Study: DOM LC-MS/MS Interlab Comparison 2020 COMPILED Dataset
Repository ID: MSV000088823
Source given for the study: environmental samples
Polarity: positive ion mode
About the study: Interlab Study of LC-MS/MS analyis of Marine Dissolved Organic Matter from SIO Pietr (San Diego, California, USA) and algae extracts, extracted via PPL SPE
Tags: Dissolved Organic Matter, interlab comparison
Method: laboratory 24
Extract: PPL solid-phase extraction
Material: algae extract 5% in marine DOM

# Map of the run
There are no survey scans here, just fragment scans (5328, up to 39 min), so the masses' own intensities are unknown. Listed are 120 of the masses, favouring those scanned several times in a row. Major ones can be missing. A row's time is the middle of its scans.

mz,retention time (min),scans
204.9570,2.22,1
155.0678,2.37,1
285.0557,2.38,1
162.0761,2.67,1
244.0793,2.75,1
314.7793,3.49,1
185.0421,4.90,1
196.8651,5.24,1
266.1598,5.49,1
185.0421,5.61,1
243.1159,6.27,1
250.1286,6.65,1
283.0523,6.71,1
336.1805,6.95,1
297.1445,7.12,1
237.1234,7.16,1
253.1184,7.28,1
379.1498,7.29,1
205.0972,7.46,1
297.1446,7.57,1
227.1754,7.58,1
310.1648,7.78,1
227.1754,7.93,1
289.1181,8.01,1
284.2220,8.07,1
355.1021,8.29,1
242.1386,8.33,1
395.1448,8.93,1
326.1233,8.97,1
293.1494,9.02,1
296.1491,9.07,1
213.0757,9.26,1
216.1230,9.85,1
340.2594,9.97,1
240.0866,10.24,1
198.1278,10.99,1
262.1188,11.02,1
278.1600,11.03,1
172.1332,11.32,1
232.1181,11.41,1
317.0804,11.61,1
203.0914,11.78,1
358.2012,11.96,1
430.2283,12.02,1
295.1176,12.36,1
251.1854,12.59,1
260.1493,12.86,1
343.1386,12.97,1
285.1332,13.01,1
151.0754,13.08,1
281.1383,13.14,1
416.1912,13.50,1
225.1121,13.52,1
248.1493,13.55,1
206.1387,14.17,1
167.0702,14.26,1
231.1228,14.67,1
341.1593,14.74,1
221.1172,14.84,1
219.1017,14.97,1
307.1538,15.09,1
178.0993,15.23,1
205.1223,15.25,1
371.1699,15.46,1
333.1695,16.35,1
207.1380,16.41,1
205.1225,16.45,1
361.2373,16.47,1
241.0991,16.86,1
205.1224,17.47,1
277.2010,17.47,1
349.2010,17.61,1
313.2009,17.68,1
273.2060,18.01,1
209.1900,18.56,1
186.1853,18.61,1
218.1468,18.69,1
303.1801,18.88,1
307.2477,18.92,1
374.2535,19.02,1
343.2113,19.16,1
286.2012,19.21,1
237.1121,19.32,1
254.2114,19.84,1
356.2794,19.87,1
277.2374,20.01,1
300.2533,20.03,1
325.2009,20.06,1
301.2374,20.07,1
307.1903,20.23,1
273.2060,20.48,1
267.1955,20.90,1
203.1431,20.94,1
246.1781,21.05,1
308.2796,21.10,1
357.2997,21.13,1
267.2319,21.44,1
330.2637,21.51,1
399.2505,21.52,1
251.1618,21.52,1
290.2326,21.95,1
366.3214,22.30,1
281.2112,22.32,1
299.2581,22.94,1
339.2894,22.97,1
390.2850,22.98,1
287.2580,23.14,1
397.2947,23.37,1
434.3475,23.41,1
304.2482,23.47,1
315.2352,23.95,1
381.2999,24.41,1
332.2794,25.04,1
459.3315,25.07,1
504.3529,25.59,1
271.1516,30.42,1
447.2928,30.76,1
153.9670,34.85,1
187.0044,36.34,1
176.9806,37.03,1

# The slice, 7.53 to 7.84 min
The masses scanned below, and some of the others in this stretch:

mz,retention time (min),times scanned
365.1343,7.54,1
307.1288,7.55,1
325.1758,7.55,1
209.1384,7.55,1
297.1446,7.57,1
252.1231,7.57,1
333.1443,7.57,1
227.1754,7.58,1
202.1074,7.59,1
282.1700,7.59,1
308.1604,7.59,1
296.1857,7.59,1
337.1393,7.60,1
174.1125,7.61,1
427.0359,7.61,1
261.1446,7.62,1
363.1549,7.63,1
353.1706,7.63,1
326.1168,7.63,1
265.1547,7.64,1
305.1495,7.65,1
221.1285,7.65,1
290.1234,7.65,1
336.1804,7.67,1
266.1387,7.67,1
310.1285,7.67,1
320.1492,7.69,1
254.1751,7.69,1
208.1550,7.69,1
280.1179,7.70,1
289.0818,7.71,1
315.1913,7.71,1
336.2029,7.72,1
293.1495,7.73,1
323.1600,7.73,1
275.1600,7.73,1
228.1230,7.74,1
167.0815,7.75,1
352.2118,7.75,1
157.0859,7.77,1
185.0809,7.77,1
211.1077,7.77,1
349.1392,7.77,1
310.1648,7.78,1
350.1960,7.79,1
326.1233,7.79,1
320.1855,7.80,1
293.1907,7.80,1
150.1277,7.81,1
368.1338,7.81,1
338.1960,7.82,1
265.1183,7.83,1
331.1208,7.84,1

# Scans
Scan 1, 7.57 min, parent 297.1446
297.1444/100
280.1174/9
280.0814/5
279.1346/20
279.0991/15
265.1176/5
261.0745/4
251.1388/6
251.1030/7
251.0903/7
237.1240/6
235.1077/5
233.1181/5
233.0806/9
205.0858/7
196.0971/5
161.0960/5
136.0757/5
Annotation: Ion C14H21N2O5+, likely [M+H]+ of C14H20N2O5; structure open. Class: Carboxylic acids and derivatives. A better scan would help confirm this.
Peak assignments: 136.0757 C8H10NO+; 161.0960 C11H13O+; 196.0971 C10H14NO3+; 205.0858 C12H13O3+; 233.0806 C13H13O4+; 235.1077 C12H15N2O3+; 237.1240 C12H17N2O3+; 251.1030 C12H15N2O4+; 251.1388 C13H19N2O3+; 265.1176 C13H17N2O4+; 279.1346 C14H19N2O4+; 280.1174 C14H18NO5+; 297.1444 precursor

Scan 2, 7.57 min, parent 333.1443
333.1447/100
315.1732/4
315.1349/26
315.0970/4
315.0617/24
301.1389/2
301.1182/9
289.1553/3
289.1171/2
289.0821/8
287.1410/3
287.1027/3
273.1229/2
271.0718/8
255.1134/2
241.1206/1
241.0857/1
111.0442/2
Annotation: Ion C17H21N2O5+, likely [M+H]+ of C17H20N2O5; structure open.
Peak assignments: 111.0442 C6H7O2+; 241.0857 C15H13O3+; 255.1134 C15H15N2O2+; 271.0718 C14H11N2O4+; 273.1229 C15H17N2O3+; 287.1027 C15H15N2O4+; 289.0821 C14H13N2O5+; 289.1553 C16H21N2O3+; 301.1182 C16H17N2O4+; 315.1349 C17H19N2O4+; 333.1447 precursor

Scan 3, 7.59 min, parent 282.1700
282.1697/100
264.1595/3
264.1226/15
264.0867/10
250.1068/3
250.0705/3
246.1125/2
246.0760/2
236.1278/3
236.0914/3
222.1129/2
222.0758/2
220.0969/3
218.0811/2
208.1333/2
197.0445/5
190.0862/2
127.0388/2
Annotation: Ion formula probably C15H24NO4+.

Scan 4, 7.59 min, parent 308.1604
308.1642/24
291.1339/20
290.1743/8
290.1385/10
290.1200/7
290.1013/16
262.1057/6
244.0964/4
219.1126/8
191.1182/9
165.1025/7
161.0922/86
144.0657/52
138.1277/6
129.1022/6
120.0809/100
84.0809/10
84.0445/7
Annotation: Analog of Phe-Gln (NC(=O)CCC(NC(=O)C(N)Cc1ccccc1)C(=O)O); mass difference +14.0157, +CH2. Likely C15H21N3O4, observed as [M+H]+. Treat the relationship as a lead only.
Peak assignments: 84.0445 C4H6NO+; 84.0809 C5H10N+; 120.0809 C8H10N+; 129.1022 C6H13N2O+; 144.0657 C6H10NO3+; 161.0922 C6H13N2O3+; 165.1025 C9H13N2O+; 191.1182 C11H15N2O+; 219.1126 C12H15N2O2+; 291.1339 C15H19N2O4+; 308.1642 precursor

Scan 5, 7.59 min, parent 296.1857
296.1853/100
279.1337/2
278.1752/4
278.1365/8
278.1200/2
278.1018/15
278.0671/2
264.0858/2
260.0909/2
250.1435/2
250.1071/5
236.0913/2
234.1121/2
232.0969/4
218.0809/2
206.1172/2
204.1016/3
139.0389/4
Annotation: Ion formula probably C16H26NO4+. Another ion of the same compound would help confirm this.

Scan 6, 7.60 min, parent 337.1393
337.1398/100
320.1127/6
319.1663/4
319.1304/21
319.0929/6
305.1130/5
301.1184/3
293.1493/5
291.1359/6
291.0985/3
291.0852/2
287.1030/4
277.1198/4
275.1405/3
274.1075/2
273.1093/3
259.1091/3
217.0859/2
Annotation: Ion formula probably C16H21N2O6+.

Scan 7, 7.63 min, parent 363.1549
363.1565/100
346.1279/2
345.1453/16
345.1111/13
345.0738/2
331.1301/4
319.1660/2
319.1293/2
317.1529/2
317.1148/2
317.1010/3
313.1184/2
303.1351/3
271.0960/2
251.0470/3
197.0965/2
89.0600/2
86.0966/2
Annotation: Ion formula probably C18H23N2O6+.
Peak assignments: 86.0966 C5H12N+; 89.0600 C4H9O2+; 197.0965 C14H13O+; 271.0960 C16H15O4+; 303.1351 C16H19N2O4+; 313.1184 C17H17N2O4+; 319.1293 C16H19N2O5+; 319.1660 C17H23N2O4+; 345.1453 C18H21N2O5+; 346.1279 C18H20NO6+; 363.1565 precursor

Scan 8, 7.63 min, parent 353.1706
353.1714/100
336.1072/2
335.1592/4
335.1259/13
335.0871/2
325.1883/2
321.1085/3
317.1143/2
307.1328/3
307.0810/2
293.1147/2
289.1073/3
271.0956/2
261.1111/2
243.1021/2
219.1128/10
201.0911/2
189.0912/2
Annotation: Ion formula probably C17H25N2O6+. Another ion of the same compound would help confirm this.

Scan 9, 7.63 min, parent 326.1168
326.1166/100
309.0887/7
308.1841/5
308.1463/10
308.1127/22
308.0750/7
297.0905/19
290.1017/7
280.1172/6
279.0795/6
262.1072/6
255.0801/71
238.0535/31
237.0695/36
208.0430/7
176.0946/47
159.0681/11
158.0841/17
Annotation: Ion C14H20N3O4S+, likely [M+H]+ of C14H19N3O4S; structure open.
Peak assignments: 158.0841 C10H10N2+•; 159.0681 C10H9NO+•; 176.0946 C10H12N2O+•; 208.0430 C10H10NO2S+; 237.0695 C11H13N2O2S+; 238.0535 C11H12NO3S+; 255.0801 C11H15N2O3S+; 262.1072 C14H16NO4+; 279.0795 C13H15N2O3S+; 297.0905 C13H17N2O4S+; 326.1166 precursor

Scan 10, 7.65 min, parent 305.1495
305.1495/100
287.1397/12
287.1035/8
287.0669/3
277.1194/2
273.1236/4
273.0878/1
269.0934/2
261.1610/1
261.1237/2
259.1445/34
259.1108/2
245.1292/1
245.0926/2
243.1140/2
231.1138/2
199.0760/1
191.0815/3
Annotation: Ion C16H21N2O4+, likely [M+H]+ of C16H20N2O4; structure open.
Peak assignments: 191.0815 C10H11N2O2+; 231.1138 C13H15N2O2+; 243.1140 C14H15N2O2+; 245.0926 C13H13N2O3+; 245.1292 C14H17N2O2+; 259.1445 C15H19N2O2+; 261.1237 C14H17N2O3+; 273.1236 C15H17N2O3+; 277.1194 C14H17N2O4+; 287.1397 C16H19N2O3+; 305.1495 precursor

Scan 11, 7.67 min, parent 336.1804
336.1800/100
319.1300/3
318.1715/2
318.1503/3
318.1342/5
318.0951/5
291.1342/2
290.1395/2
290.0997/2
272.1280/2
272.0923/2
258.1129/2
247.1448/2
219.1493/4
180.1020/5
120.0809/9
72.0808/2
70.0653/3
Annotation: Ion formula probably C18H26NO5+. The call may need more than this one scan.

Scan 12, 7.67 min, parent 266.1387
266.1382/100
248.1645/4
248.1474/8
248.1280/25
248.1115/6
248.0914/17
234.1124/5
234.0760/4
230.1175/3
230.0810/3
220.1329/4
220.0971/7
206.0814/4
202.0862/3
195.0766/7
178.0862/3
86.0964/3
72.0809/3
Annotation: Probably not a sample metabolite as such: calcium adduct ion, CaC11H25NO2Na+.

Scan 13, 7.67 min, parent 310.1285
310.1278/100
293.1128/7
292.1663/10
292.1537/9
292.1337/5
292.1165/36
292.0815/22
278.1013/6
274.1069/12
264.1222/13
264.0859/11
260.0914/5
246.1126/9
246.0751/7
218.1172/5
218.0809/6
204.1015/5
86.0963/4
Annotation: Ion C15H20NO6+, likely [M+H]+ of C15H19NO6; structure open.

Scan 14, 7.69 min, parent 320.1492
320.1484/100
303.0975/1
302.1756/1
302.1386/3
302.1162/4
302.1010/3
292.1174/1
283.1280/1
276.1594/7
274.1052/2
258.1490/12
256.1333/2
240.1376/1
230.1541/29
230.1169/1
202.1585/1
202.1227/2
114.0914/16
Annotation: Composition C17H22NO5+; not identified further.
Peak assignments: 114.0914 C6H12NO+; 202.1227 C13H16NO+; 202.1585 C14H20N+; 230.1169 C14H16NO2+; 230.1541 C15H20NO+; 240.1376 C16H18NO+; 256.1333 C16H18NO2+; 258.1490 C16H20NO2+; 276.1594 C16H22NO3+; 292.1174 C15H18NO5+; 302.1386 C17H20NO4+; 320.1484 precursor

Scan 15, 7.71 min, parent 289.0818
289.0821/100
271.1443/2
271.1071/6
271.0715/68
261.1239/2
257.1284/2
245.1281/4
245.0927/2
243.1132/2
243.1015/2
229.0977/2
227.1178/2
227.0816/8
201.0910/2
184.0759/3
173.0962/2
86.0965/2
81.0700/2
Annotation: Ion formula probably C14H13N2O5+.
Peak assignments: 184.0759 C12H10NO+; 227.0816 C13H11N2O2+; 271.0715 C14H11N2O4+; 289.0821 precursor

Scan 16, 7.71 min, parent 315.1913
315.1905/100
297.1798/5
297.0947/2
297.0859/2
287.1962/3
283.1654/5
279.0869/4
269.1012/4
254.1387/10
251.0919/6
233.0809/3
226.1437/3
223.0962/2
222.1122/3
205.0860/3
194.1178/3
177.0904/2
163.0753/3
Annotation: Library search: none. No formula scored well. Mass differences fit H2O to 297.1798, CO to 287.1962, CH4O to 283.1654.

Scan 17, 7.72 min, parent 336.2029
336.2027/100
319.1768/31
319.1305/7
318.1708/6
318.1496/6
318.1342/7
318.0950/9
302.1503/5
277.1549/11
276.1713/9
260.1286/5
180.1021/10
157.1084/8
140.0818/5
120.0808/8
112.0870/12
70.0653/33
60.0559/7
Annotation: Ion C16H26N5O3+, likely [M+H]+ of C16H25N5O3; structure open. Class: Carboxylic acids and derivatives.
Peak assignments: 70.0653 C4H8N+; 112.0870 C5H10N3+; 120.0808 C8H10N+; 140.0818 C6H10N3O+; 157.1084 C6H13N4O+; 180.1021 C10H14NO2+; 276.1713 C15H22N3O2+; 277.1549 C15H21N2O3+; 319.1768 C16H23N4O3+; 336.2027 precursor

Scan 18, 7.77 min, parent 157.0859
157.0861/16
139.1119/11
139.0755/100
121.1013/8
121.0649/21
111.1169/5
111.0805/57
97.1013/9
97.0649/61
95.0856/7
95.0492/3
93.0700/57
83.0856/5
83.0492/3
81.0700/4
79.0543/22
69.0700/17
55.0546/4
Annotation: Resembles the [M+H]+ spectrum of Terrein (CC=CC1=CC(=O)C(O)C1O, m/z 155.0703); the precursor differs by +H2. Ion C8H13O3+, neutral C8H12O3. The scaffold is a hypothesis.
Peak assignments: 79.0543 C6H7+; 81.0700 C6H9+; 83.0856 C6H11+; 93.0700 C7H9+; 95.0492 C6H7O+; 95.0856 C7H11+; 97.0649 C6H9O+; 111.0805 C7H11O+; 121.0649 C8H9O+; 139.0755 C8H11O2+; 157.0861 precursor

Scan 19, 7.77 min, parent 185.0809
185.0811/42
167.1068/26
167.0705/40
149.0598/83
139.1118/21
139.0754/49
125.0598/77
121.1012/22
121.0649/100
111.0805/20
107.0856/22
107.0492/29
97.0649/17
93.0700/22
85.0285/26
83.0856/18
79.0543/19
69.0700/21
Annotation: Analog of Hydroxyphenyllactic acid (O=C(O)C(O)Cc1ccc(O)cc1); mass difference +2.0157, +H2. Likely C9H12O4, observed as [M+H]+. Reads as two more hydrogens (a reduced form). The scaffold is a hypothesis.
Peak assignments: 69.0700 C5H9+; 79.0543 C6H7+; 83.0856 C6H11+; 85.0285 C4H5O2+; 93.0700 C7H9+; 97.0649 C6H9O+; 107.0492 C7H7O+; 111.0805 C7H11O+; 121.0649 C8H9O+; 125.0598 C7H9O2+; 139.0754 C8H11O2+; 149.0598 C9H9O2+; 167.0705 C9H11O3+; 185.0811 precursor

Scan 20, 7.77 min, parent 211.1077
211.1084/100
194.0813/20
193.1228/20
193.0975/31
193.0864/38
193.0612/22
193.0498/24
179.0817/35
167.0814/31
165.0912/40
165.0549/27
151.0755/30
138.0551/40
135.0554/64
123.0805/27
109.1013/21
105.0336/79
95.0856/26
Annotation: Ion C10H15N2O3+, likely [M+H]+ of C10H14N2O3; structure open.
Peak assignments: 95.0856 C7H11+; 105.0336 C7H5O+; 109.1013 C8H13+; 123.0805 C8H11O+; 135.0554 C7H7N2O+; 138.0551 C7H8NO2+; 151.0755 C9H11O2+; 165.0549 C9H9O3+; 167.0814 C8H11N2O2+; 179.0817 C9H11N2O2+; 193.0975 C10H13N2O2+; 194.0813 C10H12NO3+; 211.1084 precursor

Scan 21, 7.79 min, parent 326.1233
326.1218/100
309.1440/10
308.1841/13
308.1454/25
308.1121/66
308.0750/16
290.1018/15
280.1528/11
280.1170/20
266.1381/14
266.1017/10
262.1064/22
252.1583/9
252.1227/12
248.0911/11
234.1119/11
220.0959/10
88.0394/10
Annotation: [M+H]+ of C15H19NO7; probably O=C(O)CCCC(NC(Cc1ccc(O)cc1)C(=O)O)C(=O)O or a near isomer.

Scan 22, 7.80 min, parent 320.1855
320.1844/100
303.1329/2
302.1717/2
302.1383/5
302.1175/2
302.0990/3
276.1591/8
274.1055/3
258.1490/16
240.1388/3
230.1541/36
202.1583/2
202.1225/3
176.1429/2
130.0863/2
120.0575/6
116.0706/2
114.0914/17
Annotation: Composition C18H26NO4+; not identified further.
Peak assignments: 114.0914 C6H12NO+; 116.0706 C5H10NO2+; 120.0575 C8H8O+•; 130.0863 C6H12NO2+; 176.1429 C12H18N+; 202.1225 C13H16NO+; 202.1583 C14H20N+; 230.1541 C15H20NO+; 240.1388 C16H18NO+; 258.1490 C16H20NO2+; 276.1591 C16H22NO3+; 320.1844 precursor

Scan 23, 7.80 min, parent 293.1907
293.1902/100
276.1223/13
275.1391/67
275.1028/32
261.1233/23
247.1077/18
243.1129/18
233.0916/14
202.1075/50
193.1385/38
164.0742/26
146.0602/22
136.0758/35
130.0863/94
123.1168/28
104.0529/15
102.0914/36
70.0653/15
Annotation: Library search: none. No formula scored well. Small ions: 130.0863 C6H12NO2+, 123.1168 C9H15+, 102.0914 C5H12NO+, 70.0653 C4H8N+.

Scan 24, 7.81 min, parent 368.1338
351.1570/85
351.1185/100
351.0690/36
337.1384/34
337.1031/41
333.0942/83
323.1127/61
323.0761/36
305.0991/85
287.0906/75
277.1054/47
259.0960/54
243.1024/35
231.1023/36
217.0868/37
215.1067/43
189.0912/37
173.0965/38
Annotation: Ion formula probably C17H22NO8+.
Peak assignments: 173.0965 C12H13O+; 189.0912 C12H13O2+; 215.1067 C14H15O2+; 217.0868 C13H13O3+; 231.1023 C14H15O3+; 243.1024 C15H15O3+; 259.0960 C15H15O4+; 323.0761 C15H15O8+; 323.1127 C16H19O7+

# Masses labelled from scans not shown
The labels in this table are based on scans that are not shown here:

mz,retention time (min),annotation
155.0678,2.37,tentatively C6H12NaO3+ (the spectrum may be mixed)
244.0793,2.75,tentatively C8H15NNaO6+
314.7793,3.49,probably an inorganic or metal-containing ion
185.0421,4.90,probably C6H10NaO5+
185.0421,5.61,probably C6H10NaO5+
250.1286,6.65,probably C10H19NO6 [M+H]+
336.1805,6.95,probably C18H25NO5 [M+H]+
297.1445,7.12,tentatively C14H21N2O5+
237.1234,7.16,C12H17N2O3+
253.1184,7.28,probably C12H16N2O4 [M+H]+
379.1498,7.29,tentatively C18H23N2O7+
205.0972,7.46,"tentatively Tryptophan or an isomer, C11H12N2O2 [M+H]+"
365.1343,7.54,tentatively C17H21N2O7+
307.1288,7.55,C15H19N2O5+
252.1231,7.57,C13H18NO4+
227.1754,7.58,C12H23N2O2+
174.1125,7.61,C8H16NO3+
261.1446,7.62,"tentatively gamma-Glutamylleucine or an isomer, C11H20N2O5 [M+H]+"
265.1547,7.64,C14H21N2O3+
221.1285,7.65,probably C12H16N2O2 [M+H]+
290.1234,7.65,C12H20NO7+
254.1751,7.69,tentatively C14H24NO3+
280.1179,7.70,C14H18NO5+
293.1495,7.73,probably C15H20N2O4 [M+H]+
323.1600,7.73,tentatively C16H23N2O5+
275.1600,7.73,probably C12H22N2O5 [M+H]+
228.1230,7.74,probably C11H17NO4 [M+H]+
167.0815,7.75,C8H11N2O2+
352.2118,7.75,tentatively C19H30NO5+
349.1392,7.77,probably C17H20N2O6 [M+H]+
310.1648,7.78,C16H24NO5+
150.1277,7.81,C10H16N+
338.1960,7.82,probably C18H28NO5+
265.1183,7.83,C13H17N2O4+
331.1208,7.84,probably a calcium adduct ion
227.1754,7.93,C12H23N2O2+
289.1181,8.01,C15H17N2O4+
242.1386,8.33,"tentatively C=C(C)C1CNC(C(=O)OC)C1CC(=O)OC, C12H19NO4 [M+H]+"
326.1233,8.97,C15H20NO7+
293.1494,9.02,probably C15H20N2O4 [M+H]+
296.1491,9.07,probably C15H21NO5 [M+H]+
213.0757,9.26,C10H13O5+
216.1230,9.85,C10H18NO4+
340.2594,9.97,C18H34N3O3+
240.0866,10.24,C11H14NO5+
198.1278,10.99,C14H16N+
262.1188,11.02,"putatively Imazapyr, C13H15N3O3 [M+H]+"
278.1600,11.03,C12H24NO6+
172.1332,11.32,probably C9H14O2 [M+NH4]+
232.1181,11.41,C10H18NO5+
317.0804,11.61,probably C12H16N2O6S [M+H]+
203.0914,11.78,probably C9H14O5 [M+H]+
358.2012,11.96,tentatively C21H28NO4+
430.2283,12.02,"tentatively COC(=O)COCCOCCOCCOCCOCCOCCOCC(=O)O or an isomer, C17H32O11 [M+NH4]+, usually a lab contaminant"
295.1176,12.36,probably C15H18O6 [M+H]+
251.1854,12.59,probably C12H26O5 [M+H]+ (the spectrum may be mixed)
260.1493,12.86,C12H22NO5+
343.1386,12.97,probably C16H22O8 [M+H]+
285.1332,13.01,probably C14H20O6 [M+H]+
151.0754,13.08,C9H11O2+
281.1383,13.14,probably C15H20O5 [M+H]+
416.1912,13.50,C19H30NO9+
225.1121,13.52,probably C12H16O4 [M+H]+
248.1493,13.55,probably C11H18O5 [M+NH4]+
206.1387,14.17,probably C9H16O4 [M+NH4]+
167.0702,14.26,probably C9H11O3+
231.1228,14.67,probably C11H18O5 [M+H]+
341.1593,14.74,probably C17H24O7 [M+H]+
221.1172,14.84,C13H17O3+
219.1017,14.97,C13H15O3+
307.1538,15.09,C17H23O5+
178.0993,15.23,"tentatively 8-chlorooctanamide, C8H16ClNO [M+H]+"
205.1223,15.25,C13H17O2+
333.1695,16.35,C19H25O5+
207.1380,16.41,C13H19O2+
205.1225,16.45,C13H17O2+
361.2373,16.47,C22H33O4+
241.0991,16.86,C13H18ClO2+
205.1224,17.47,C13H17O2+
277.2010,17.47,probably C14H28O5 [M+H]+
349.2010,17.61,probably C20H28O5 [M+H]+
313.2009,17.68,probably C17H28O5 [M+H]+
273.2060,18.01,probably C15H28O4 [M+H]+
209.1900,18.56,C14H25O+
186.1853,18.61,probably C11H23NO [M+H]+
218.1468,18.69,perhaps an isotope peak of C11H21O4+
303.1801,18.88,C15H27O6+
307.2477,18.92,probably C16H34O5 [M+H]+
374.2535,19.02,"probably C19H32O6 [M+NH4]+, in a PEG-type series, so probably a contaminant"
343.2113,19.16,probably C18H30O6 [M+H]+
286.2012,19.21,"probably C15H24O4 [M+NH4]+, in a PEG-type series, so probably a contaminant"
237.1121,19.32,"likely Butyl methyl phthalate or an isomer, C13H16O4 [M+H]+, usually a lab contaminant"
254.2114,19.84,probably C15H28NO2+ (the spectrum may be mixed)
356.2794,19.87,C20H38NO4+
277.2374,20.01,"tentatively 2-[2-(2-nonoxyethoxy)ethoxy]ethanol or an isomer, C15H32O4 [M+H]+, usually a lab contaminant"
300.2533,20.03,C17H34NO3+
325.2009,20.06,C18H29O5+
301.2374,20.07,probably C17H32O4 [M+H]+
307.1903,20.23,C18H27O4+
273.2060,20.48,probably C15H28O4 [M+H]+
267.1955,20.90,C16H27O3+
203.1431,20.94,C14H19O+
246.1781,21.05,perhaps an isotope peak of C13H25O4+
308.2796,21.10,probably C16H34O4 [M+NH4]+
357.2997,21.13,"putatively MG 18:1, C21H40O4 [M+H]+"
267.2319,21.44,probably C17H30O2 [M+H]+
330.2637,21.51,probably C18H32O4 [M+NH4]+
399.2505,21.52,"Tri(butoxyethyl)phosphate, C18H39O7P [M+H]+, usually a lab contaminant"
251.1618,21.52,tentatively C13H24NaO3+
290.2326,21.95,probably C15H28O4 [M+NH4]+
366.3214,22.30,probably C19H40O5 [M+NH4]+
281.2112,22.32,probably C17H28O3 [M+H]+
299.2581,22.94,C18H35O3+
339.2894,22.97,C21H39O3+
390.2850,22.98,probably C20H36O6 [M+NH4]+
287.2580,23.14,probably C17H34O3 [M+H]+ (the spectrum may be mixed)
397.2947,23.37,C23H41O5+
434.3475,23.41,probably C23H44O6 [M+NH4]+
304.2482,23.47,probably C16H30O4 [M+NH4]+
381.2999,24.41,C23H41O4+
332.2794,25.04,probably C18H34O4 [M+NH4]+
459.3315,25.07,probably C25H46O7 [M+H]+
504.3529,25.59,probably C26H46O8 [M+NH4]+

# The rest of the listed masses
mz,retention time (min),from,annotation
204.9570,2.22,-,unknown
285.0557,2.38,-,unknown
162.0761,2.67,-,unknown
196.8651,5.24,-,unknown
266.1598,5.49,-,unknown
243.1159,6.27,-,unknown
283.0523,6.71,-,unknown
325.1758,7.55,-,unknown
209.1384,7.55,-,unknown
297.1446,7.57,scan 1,probably C14H20N2O5 [M+H]+
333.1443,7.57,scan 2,probably C17H20N2O5 [M+H]+
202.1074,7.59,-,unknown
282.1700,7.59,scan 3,tentatively C15H24NO4+
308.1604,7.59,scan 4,probably C15H21N3O4 [M+H]+
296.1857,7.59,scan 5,tentatively C16H26NO4+
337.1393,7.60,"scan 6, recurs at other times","tentatively C16H21N2O6+ (perhaps background, or a peak's tail)"
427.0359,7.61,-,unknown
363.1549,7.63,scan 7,tentatively C18H23N2O6+
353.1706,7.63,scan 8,tentatively C17H25N2O6+
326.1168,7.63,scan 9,probably C14H19N3O4S [M+H]+
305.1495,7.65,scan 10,probably C16H20N2O4 [M+H]+
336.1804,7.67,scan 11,tentatively C18H26NO5+
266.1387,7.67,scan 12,probably a calcium adduct ion
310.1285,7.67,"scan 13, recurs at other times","probably C15H19NO6 [M+H]+ (perhaps background, or a peak's tail)"
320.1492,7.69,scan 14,C17H22NO5+
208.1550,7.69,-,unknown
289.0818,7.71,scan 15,tentatively C14H13N2O5+
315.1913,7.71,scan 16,unknown
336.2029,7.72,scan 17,probably C16H25N5O3 [M+H]+
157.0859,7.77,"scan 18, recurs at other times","probably C8H12O3 [M+H]+ (perhaps background, or a peak's tail)"
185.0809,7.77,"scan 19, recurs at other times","probably C9H12O4 [M+H]+ (perhaps background, or a peak's tail)"
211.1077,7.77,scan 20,probably C10H14N2O3 [M+H]+
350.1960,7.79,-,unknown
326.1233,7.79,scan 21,"likely O=C(O)CCCC(NC(Cc1ccc(O)cc1)C(=O)O)C(=O)O or an isomer, C15H19NO7 [M+H]+"
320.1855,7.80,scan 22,C18H26NO4+
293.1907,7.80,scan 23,unknown
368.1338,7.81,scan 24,tentatively C17H22NO8+
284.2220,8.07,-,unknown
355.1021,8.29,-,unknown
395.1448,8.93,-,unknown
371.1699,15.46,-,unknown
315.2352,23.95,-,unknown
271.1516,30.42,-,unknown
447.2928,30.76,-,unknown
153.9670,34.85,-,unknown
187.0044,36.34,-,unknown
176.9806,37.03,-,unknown